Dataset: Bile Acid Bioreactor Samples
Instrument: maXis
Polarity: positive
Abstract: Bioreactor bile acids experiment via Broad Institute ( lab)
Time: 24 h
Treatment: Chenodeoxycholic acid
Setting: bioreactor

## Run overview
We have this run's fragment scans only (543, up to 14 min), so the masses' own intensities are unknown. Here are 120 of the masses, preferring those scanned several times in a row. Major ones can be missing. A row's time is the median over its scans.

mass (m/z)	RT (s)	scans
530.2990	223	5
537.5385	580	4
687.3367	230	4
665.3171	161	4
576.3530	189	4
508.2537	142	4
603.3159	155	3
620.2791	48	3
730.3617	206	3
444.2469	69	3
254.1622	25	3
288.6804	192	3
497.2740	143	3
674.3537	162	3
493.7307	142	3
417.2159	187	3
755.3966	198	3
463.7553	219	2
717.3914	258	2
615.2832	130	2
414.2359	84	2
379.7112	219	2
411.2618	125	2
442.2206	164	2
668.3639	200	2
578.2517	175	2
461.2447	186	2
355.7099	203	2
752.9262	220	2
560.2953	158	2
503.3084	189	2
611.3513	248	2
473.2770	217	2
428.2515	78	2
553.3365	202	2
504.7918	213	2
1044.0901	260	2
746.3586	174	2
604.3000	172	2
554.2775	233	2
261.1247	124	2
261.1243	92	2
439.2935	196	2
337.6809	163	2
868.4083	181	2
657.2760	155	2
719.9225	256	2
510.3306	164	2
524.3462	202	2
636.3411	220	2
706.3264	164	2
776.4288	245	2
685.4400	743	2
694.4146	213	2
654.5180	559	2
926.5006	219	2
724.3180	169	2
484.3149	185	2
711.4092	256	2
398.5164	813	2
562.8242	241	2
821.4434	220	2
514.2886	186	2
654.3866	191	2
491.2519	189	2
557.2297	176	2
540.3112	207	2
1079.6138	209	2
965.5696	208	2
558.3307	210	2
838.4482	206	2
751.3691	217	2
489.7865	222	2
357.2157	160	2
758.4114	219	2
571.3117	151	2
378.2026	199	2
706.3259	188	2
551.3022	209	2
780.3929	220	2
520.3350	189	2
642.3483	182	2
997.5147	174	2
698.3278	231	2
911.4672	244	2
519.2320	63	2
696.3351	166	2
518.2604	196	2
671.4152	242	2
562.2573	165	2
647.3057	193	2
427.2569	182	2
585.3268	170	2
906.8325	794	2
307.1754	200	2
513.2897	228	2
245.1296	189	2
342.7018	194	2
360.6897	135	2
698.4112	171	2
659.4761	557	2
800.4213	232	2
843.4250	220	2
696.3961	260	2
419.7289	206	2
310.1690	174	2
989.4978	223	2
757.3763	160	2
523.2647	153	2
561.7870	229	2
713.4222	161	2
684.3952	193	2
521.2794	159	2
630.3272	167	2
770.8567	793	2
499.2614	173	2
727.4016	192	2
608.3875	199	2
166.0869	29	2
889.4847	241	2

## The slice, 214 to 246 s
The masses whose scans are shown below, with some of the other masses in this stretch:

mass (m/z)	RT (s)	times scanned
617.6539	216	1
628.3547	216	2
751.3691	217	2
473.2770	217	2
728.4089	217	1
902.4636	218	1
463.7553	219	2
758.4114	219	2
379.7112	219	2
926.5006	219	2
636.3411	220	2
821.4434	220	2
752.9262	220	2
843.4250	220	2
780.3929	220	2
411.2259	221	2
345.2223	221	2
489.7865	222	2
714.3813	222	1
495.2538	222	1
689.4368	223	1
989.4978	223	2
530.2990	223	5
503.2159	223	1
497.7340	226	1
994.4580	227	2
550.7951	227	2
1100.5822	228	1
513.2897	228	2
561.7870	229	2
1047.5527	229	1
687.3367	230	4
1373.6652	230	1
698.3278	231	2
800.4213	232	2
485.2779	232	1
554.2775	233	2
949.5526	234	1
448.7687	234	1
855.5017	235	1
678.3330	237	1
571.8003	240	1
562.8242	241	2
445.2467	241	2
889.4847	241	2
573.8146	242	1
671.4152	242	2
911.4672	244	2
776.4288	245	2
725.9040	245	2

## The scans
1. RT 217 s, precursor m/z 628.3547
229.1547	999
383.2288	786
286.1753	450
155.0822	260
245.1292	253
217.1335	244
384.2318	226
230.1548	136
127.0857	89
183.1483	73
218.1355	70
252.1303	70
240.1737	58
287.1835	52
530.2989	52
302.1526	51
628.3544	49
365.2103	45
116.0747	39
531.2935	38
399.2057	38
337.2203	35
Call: Best ion formula, uncertain: C32H47N6O7+. What was isolated is the M+1 isotope of that ion.

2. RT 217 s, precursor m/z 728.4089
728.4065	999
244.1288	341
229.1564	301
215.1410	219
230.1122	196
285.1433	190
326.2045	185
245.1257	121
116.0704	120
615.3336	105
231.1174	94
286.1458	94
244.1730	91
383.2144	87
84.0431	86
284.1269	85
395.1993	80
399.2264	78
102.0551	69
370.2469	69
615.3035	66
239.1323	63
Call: Low-mass fragments fit 116.0704 C5H10NO2+, 102.0551 C4H8NO2+. Formula: undetermined. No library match.

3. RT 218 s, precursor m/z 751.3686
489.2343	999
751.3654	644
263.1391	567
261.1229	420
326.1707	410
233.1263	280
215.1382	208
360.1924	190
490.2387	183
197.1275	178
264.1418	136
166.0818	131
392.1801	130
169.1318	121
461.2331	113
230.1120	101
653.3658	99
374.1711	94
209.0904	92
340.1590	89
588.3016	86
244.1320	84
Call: [M+H]+ of C38H50N6O10; a weak lead is CC(C)C(NC(=O)C1CCCN1C(=O)C(N)Cc1ccc(O)cc1)C(=O)NC(CCC(=O)O)C(=O)N1CCCC1C(=O)NC(Cc1ccccc1)C(=O)O or something close to it.
Annotated peaks: m/z 751.3654 C38H51N6O10+ precursor; m/z 653.3658 C34H49N6O7+ (C4H2O3 lost); m/z 263.1391 C14H19N2O3+; m/z 261.1229 C14H17N2O3+; m/z 215.1382 C10H19N2O3+; m/z 197.1275 C10H17N2O2+; m/z 166.0818 C4H12N3O4+

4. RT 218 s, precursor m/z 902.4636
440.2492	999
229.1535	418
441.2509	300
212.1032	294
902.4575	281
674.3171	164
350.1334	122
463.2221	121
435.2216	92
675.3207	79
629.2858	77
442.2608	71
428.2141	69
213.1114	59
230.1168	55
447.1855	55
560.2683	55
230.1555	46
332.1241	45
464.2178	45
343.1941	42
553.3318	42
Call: [M+H]+ of C42H63N9O13; a weak lead is CCC(C)C(NC(=O)C1CCCN1C(=O)C(CC(N)=O)NC(=O)C1CCCN1C(=O)C(NC(=O)C(CC(=O)O)NC(=O)C(CO)NC(=O)C(N)Cc1ccccc1)C(C)CC)C(=O)O or something close to it. Likely class: Peptidomimetics.
Chance of each structure for C42H63N9O13 [M+H]+: CCC(C)C(NC(=O)C1CCCN1C(=O)C(CC(N)=O)NC(=O)C1CCCN1C(=O)C(NC(=O)C(CC(=O)O)NC(=O)C(CO)NC(=O)C(N)Cc1ccccc1)C(C)CC)C(=O)O (0.28); something else (0.72)
Annotated peaks: m/z 902.4575 C42H64N9O13+ precursor; m/z 212.1032 C9H14N3O3+

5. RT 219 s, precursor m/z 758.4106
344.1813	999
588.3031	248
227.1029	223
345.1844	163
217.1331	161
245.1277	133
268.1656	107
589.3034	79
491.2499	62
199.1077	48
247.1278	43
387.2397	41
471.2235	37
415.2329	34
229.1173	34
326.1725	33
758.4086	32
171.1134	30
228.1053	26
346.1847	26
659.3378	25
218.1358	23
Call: Ion C37H56N7O10+, likely [M+H]+ of C37H55N7O10; structure open. Likely class: Carboxylic acids and derivatives.
Chance of each structure for C37H55N7O10 [M+H]+: CC(NC(=O)C(N)C(C)C)C(=O)N1CCCC1C(=O)NC(Cc1ccccc1)C(=O)N1CCCC1C(=O)NC(CCC(=O)O)C(=O)NC(C(=O)O)C(C)C (in silico) (0.22); something else (0.78)
Annotated peaks: m/z 758.4086 C37H56N7O10+ precursor; m/z 268.1656 C13H22N3O3+; m/z 245.1277 C14H17N2O2+; m/z 217.1331 C13H17N2O+; m/z 199.1077 C9H15N2O3+

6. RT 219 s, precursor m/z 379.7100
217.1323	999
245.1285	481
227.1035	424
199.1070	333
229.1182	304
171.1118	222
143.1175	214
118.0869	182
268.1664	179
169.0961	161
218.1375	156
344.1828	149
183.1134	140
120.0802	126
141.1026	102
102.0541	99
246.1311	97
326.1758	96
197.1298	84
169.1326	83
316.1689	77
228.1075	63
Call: Low-mass fragments fit 118.0869 C5H12NO2+, 102.0541 C4H8NO2+. Formula: undetermined. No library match.

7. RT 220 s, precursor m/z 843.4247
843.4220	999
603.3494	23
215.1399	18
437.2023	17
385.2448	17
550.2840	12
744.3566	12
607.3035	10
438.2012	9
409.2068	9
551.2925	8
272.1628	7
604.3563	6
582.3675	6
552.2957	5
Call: Ion C38H60N8NaO12+, likely [M+Na]+ of C38H60N8O12; structure open. This ion alone may not settle the call.

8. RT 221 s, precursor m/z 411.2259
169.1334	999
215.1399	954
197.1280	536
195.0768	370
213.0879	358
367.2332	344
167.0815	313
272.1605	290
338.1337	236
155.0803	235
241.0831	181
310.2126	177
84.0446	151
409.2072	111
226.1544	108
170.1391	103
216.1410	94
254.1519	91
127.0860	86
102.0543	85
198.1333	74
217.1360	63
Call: Precursor loses CO2 to 367.2332. Low-mass fragments fit 102.0543 C4H8NO2+. Formula: undetermined. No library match.

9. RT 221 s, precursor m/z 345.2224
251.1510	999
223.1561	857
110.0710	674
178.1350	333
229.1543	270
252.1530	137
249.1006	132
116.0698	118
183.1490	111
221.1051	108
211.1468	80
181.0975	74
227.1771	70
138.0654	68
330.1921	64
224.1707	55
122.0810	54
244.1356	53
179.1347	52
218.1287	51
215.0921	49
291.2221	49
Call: Reads as magnesium adduct ion (MgC13H34N2O5Na+).

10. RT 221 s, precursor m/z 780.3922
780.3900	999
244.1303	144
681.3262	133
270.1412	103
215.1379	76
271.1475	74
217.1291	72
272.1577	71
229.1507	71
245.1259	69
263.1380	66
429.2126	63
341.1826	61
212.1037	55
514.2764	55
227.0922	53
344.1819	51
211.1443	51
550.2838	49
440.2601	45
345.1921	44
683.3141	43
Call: Elutes with scan 5, and together they fit one molecule, C37H55N7O10, as [M+H]+ there and [M+Na]+ here. That would make the ion C37H55N7NaO10+.
Annotated peaks: m/z 780.3900 C37H55N7NaO10+ precursor; m/z 229.1507 C9H22N2NaO3+

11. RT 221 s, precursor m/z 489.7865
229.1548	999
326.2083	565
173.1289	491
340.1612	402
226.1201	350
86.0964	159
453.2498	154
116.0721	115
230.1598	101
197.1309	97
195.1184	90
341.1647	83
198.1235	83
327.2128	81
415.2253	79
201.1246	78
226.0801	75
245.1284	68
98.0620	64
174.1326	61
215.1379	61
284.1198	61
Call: Low-mass fragments fit 116.0721 C5H10NO2+, 86.0964 C5H12N+. Commonly read as 86.0964 (leucine or isoleucine immonium), though other structures fit. Formula: undetermined. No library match.

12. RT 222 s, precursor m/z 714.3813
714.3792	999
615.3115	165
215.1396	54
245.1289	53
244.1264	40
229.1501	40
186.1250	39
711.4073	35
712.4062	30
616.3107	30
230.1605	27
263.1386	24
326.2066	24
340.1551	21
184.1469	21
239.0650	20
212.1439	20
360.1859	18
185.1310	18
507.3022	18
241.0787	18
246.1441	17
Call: Formula: undetermined. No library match.

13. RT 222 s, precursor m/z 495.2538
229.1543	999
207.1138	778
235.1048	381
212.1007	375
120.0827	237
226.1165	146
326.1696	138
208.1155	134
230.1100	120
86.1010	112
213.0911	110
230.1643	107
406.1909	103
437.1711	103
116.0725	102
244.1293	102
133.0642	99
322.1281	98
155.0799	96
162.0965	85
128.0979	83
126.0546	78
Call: Ion C25H36N4NaO5+, likely [M+Na]+ of C25H36N4O5; structure open. This ion alone may not settle the call.
Annotated peaks: m/z 230.1100 C7H17N3NaO4+; m/z 126.0546 C6H8NO2+; m/z 120.0827 C8H10N+; m/z 116.0725 C5H10NO2+

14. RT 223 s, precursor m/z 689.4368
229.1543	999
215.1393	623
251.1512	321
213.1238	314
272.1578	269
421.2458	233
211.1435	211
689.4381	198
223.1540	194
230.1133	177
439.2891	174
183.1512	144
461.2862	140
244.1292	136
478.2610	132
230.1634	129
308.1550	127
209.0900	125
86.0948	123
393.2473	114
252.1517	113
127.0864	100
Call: [M+H]+ of C34H56N8O7; a weak lead is CC(C)CC(N)C(=O)NC(Cc1cnc[nH]1)C(=O)NC(CC(C)C)C(=O)N1CCCC1C(=O)NC(CC(C)C)C(=O)N1CCCC1C(=O)O or something close to it.
Annotated peaks: m/z 689.4381 C34H57N8O7+ precursor; m/z 478.2610 C23H36N5O6+; m/z 308.1550 C10H22N5O6+; m/z 215.1393 C10H19N2O3+; m/z 213.1238 C10H17N2O3+; m/z 183.1512 C10H19N2O+; m/z 127.0864 C6H11N2O+; m/z 86.0948 C5H12N+

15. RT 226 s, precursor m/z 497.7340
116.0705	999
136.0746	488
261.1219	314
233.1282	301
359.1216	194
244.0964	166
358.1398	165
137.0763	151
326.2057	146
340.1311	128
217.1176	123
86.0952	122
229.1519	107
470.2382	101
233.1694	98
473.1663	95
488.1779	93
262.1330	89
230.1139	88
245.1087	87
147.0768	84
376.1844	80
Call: Low-mass fragments fit 116.0705 C5H10NO2+, 86.0952 C5H12N+. Formula: undetermined. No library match.

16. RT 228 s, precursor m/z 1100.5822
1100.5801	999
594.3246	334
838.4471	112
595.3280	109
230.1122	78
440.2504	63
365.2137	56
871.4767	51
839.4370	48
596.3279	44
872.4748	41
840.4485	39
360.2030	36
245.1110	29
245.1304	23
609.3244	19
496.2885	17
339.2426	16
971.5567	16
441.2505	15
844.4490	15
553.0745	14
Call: Ion C55H78N11O13+, likely [M+H]+ of C55H77N11O13; structure open.
Chance of each structure for C55H77N11O13 [M+H]+: CCC(C)C(NC(=O)C1CCCN1C(=O)CNC(=O)C1CCCN1C(=O)C(Cc1ccccc1)NC(=O)C1CCCN1C(=O)C(Cc1ccc(O)cc1)NC(=O)C(N)C(C)C)C(=O)N1CCCC1C(=O)NC(CC(N)=O)C(=O)O (0.49); something else (0.51)

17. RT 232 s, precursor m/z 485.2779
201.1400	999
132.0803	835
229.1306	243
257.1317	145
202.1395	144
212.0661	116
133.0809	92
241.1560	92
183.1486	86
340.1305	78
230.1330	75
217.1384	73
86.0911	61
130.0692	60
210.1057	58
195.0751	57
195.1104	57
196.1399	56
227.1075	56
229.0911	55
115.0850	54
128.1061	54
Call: Best ion formula, uncertain: C26H37N4O5+.
Annotated peaks: m/z 340.1305 C18H18N3O4+; m/z 257.1317 C20H17+; m/z 229.1306 C9H17N4O3+; m/z 229.0911 C8H13N4O4+; m/z 227.1075 C15H15O2+; m/z 212.0661 C8H10N3O4+; m/z 201.1400 C13H17N2+; m/z 195.0751 C9H11N2O3+; m/z 183.1486 C10H19N2O+; m/z 132.0803 C9H10N+; m/z 128.1061 C7H14NO+; m/z 115.0850 C5H11N2O+

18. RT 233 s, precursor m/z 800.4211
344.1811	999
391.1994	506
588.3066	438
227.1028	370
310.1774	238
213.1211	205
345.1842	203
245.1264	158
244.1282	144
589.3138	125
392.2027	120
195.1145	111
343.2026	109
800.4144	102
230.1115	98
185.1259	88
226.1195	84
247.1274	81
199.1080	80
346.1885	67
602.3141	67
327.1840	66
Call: Ion C39H58N7O11+, likely [M+H]+ of C39H57N7O11; structure open. Likely class: Carboxylic acids and derivatives.
Annotated peaks: m/z 800.4144 C39H58N7O11+ precursor; m/z 226.1195 C10H16N3O3+; m/z 199.1080 C9H15N2O3+; m/z 195.1145 C10H15N2O2+

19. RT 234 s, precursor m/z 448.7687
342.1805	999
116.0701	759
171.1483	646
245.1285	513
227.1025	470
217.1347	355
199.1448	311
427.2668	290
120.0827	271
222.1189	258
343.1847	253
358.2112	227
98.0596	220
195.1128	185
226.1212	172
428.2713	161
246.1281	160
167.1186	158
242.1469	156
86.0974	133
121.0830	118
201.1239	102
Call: Low-mass fragments fit 116.0701 C5H10NO2+, 86.0974 C5H12N+. Formula: undetermined. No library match.

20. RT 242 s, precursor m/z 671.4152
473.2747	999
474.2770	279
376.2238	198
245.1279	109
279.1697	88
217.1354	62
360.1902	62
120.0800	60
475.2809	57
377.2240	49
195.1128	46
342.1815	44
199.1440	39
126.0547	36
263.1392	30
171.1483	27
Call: [M+H]+ of C35H54N6O7; a weak lead is CC(C)CC(NC(=O)C(Cc1ccccc1)NC(=O)C1CCCN1C(=O)C1CCCN1C(=O)C(NC(=O)C(N)C(C)C)C(C)C)C(=O)O or something close to it. Likely class: Polypeptides.
Annotated peaks: m/z 245.1279 C14H17N2O2+; m/z 217.1354 C13H17N2O+; m/z 195.1128 C10H15N2O2+; m/z 120.0800 C8H10N+

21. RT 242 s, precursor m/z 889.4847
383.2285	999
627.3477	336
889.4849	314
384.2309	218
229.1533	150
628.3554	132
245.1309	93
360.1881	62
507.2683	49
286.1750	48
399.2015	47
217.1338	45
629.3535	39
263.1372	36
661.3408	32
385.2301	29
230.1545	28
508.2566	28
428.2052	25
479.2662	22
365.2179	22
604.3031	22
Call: [M+H]+ of C46H64N8O10; a weak lead is CCC(C)C(NC(=O)C1CCCN1C(=O)CNC(=O)C1CCCN1C(=O)C(Cc1ccccc1)NC(=O)C1CCCN1C(=O)C(Cc1ccc(O)cc1)NC(=O)C(N)C(C)C)C(=O)O or something close to it. Likely class: Carboxylic acids and derivatives.
Chance of each structure for C46H64N8O10 [M+H]+: CCC(C)C(NC(=O)C1CCCN1C(=O)CNC(=O)C1CCCN1C(=O)C(Cc1ccccc1)NC(=O)C1CCCN1C(=O)C(Cc1ccc(O)cc1)NC(=O)C(N)C(C)C)C(=O)O (0.38); something else (0.62)
Annotated peaks: m/z 889.4849 C46H65N8O10+ precursor; m/z 217.1338 C13H17N2O+

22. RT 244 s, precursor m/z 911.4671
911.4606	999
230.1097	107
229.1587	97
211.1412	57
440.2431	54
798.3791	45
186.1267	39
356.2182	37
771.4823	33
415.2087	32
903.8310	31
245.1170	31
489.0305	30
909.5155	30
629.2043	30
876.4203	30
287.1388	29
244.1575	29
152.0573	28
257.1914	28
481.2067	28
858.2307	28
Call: Elutes with scan 21, and the two masses fit one molecule, C46H64N8O10, as [M+H]+ there and [M+Na]+ here. [M+Na]+ of C46H64N8O10; a weak lead is CCC(C)C(NC(=O)C1CCCN1C(=O)CNC(=O)C1CCCN1C(=O)C(Cc1ccccc1)NC(=O)C1CCCN1C(=O)C(Cc1ccc(O)cc1)NC(=O)C(N)C(C)C)C(=O)O or something close to it. Likely class: Carboxylic acids and derivatives. This ion alone may not settle the call.
Annotated peaks: m/z 911.4606 C46H64N8NaO10+ precursor; m/z 257.1914 C18H25O+; m/z 244.1575 C13H18N5+

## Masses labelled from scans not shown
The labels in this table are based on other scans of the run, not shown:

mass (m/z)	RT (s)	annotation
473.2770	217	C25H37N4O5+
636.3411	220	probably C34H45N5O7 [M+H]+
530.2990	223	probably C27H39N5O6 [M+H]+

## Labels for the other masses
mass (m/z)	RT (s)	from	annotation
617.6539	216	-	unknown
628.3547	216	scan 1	perhaps an isotope peak of C32H47N6O7+
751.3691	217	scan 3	tentatively CC(C)C(NC(=O)C1CCCN1C(=O)C(N)Cc1ccc(O)cc1)C(=O)NC(CCC(=O)O)C(=O)N1CCCC1C(=O)NC(Cc1ccccc1)C(=O)O or an isomer, C38H50N6O10 [M+H]+
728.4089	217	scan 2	unknown
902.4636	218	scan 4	tentatively CCC(C)C(NC(=O)C1CCCN1C(=O)C(CC(N)=O)NC(=O)C1CCCN1C(=O)C(NC(=O)C(CC(=O)O)NC(=O)C(CO)NC(=O)C(N)Cc1ccccc1)C(C)CC)C(=O)O or an isomer, C42H63N9O13 [M+H]+
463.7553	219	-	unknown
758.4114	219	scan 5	probably C37H55N7O10 [M+H]+
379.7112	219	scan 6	unknown
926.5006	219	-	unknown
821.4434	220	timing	probably [M+H]+ of the molecule that gives 843.4250 (C38H60N8O12)
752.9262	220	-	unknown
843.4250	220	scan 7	probably C38H60N8O12 [M+Na]+
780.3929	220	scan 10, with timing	probably [M+Na]+ of the molecule that gives 758.4114 (C37H55N7O10)
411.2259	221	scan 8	unknown
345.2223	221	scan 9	probably a magnesium adduct ion
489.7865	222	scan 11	unknown
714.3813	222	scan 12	unknown
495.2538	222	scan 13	probably C25H36N4O5 [M+Na]+
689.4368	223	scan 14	tentatively CC(C)CC(N)C(=O)NC(Cc1cnc[nH]1)C(=O)NC(CC(C)C)C(=O)N1CCCC1C(=O)NC(CC(C)C)C(=O)N1CCCC1C(=O)O or an isomer, C34H56N8O7 [M+H]+
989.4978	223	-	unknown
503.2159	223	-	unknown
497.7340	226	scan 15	unknown
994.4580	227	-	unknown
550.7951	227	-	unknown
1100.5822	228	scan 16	probably C55H77N11O13 [M+H]+
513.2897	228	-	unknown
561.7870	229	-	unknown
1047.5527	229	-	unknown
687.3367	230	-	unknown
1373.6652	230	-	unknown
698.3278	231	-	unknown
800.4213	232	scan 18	probably C39H57N7O11 [M+H]+
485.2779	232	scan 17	tentatively C26H37N4O5+
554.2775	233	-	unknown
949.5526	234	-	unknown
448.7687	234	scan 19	unknown
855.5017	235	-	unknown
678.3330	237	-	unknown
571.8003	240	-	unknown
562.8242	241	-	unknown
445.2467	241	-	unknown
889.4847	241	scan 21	tentatively CCC(C)C(NC(=O)C1CCCN1C(=O)CNC(=O)C1CCCN1C(=O)C(Cc1ccccc1)NC(=O)C1CCCN1C(=O)C(Cc1ccc(O)cc1)NC(=O)C(N)C(C)C)C(=O)O or an isomer, C46H64N8O10 [M+H]+
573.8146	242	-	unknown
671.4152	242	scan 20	tentatively CC(C)CC(NC(=O)C(Cc1ccccc1)NC(=O)C1CCCN1C(=O)C1CCCN1C(=O)C(NC(=O)C(N)C(C)C)C(C)C)C(=O)O or an isomer, C35H54N6O7 [M+H]+
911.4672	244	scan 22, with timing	probably [M+Na]+ of the molecule that gives 889.4847 (C46H64N8O10)
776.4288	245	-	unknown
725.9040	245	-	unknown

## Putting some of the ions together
- At 219 s, 2 masses probably come from one molecule, C37H55N7O10: 758.4114 [M+H]+ and 780.3929 [M+Na]+.
- At 220 s, 2 masses probably come from one molecule, C38H60N8O12: 843.4250 [M+Na]+ and 821.4434 [M+H]+.
- At 241 s, 2 masses probably come from one molecule, tentatively CCC(C)C(NC(=O)C1CCCN1C(=O)CNC(=O)C1CCCN1C(=O)C(Cc1ccccc1)NC(=O)C1CCCN1C(=O)C(Cc1ccc(O)cc1)NC(=O)C(N)C(C)C)C(=O)O or an isomer (C46H64N8O10): 889.4847 [M+H]+ and 911.4672 [M+Na]+.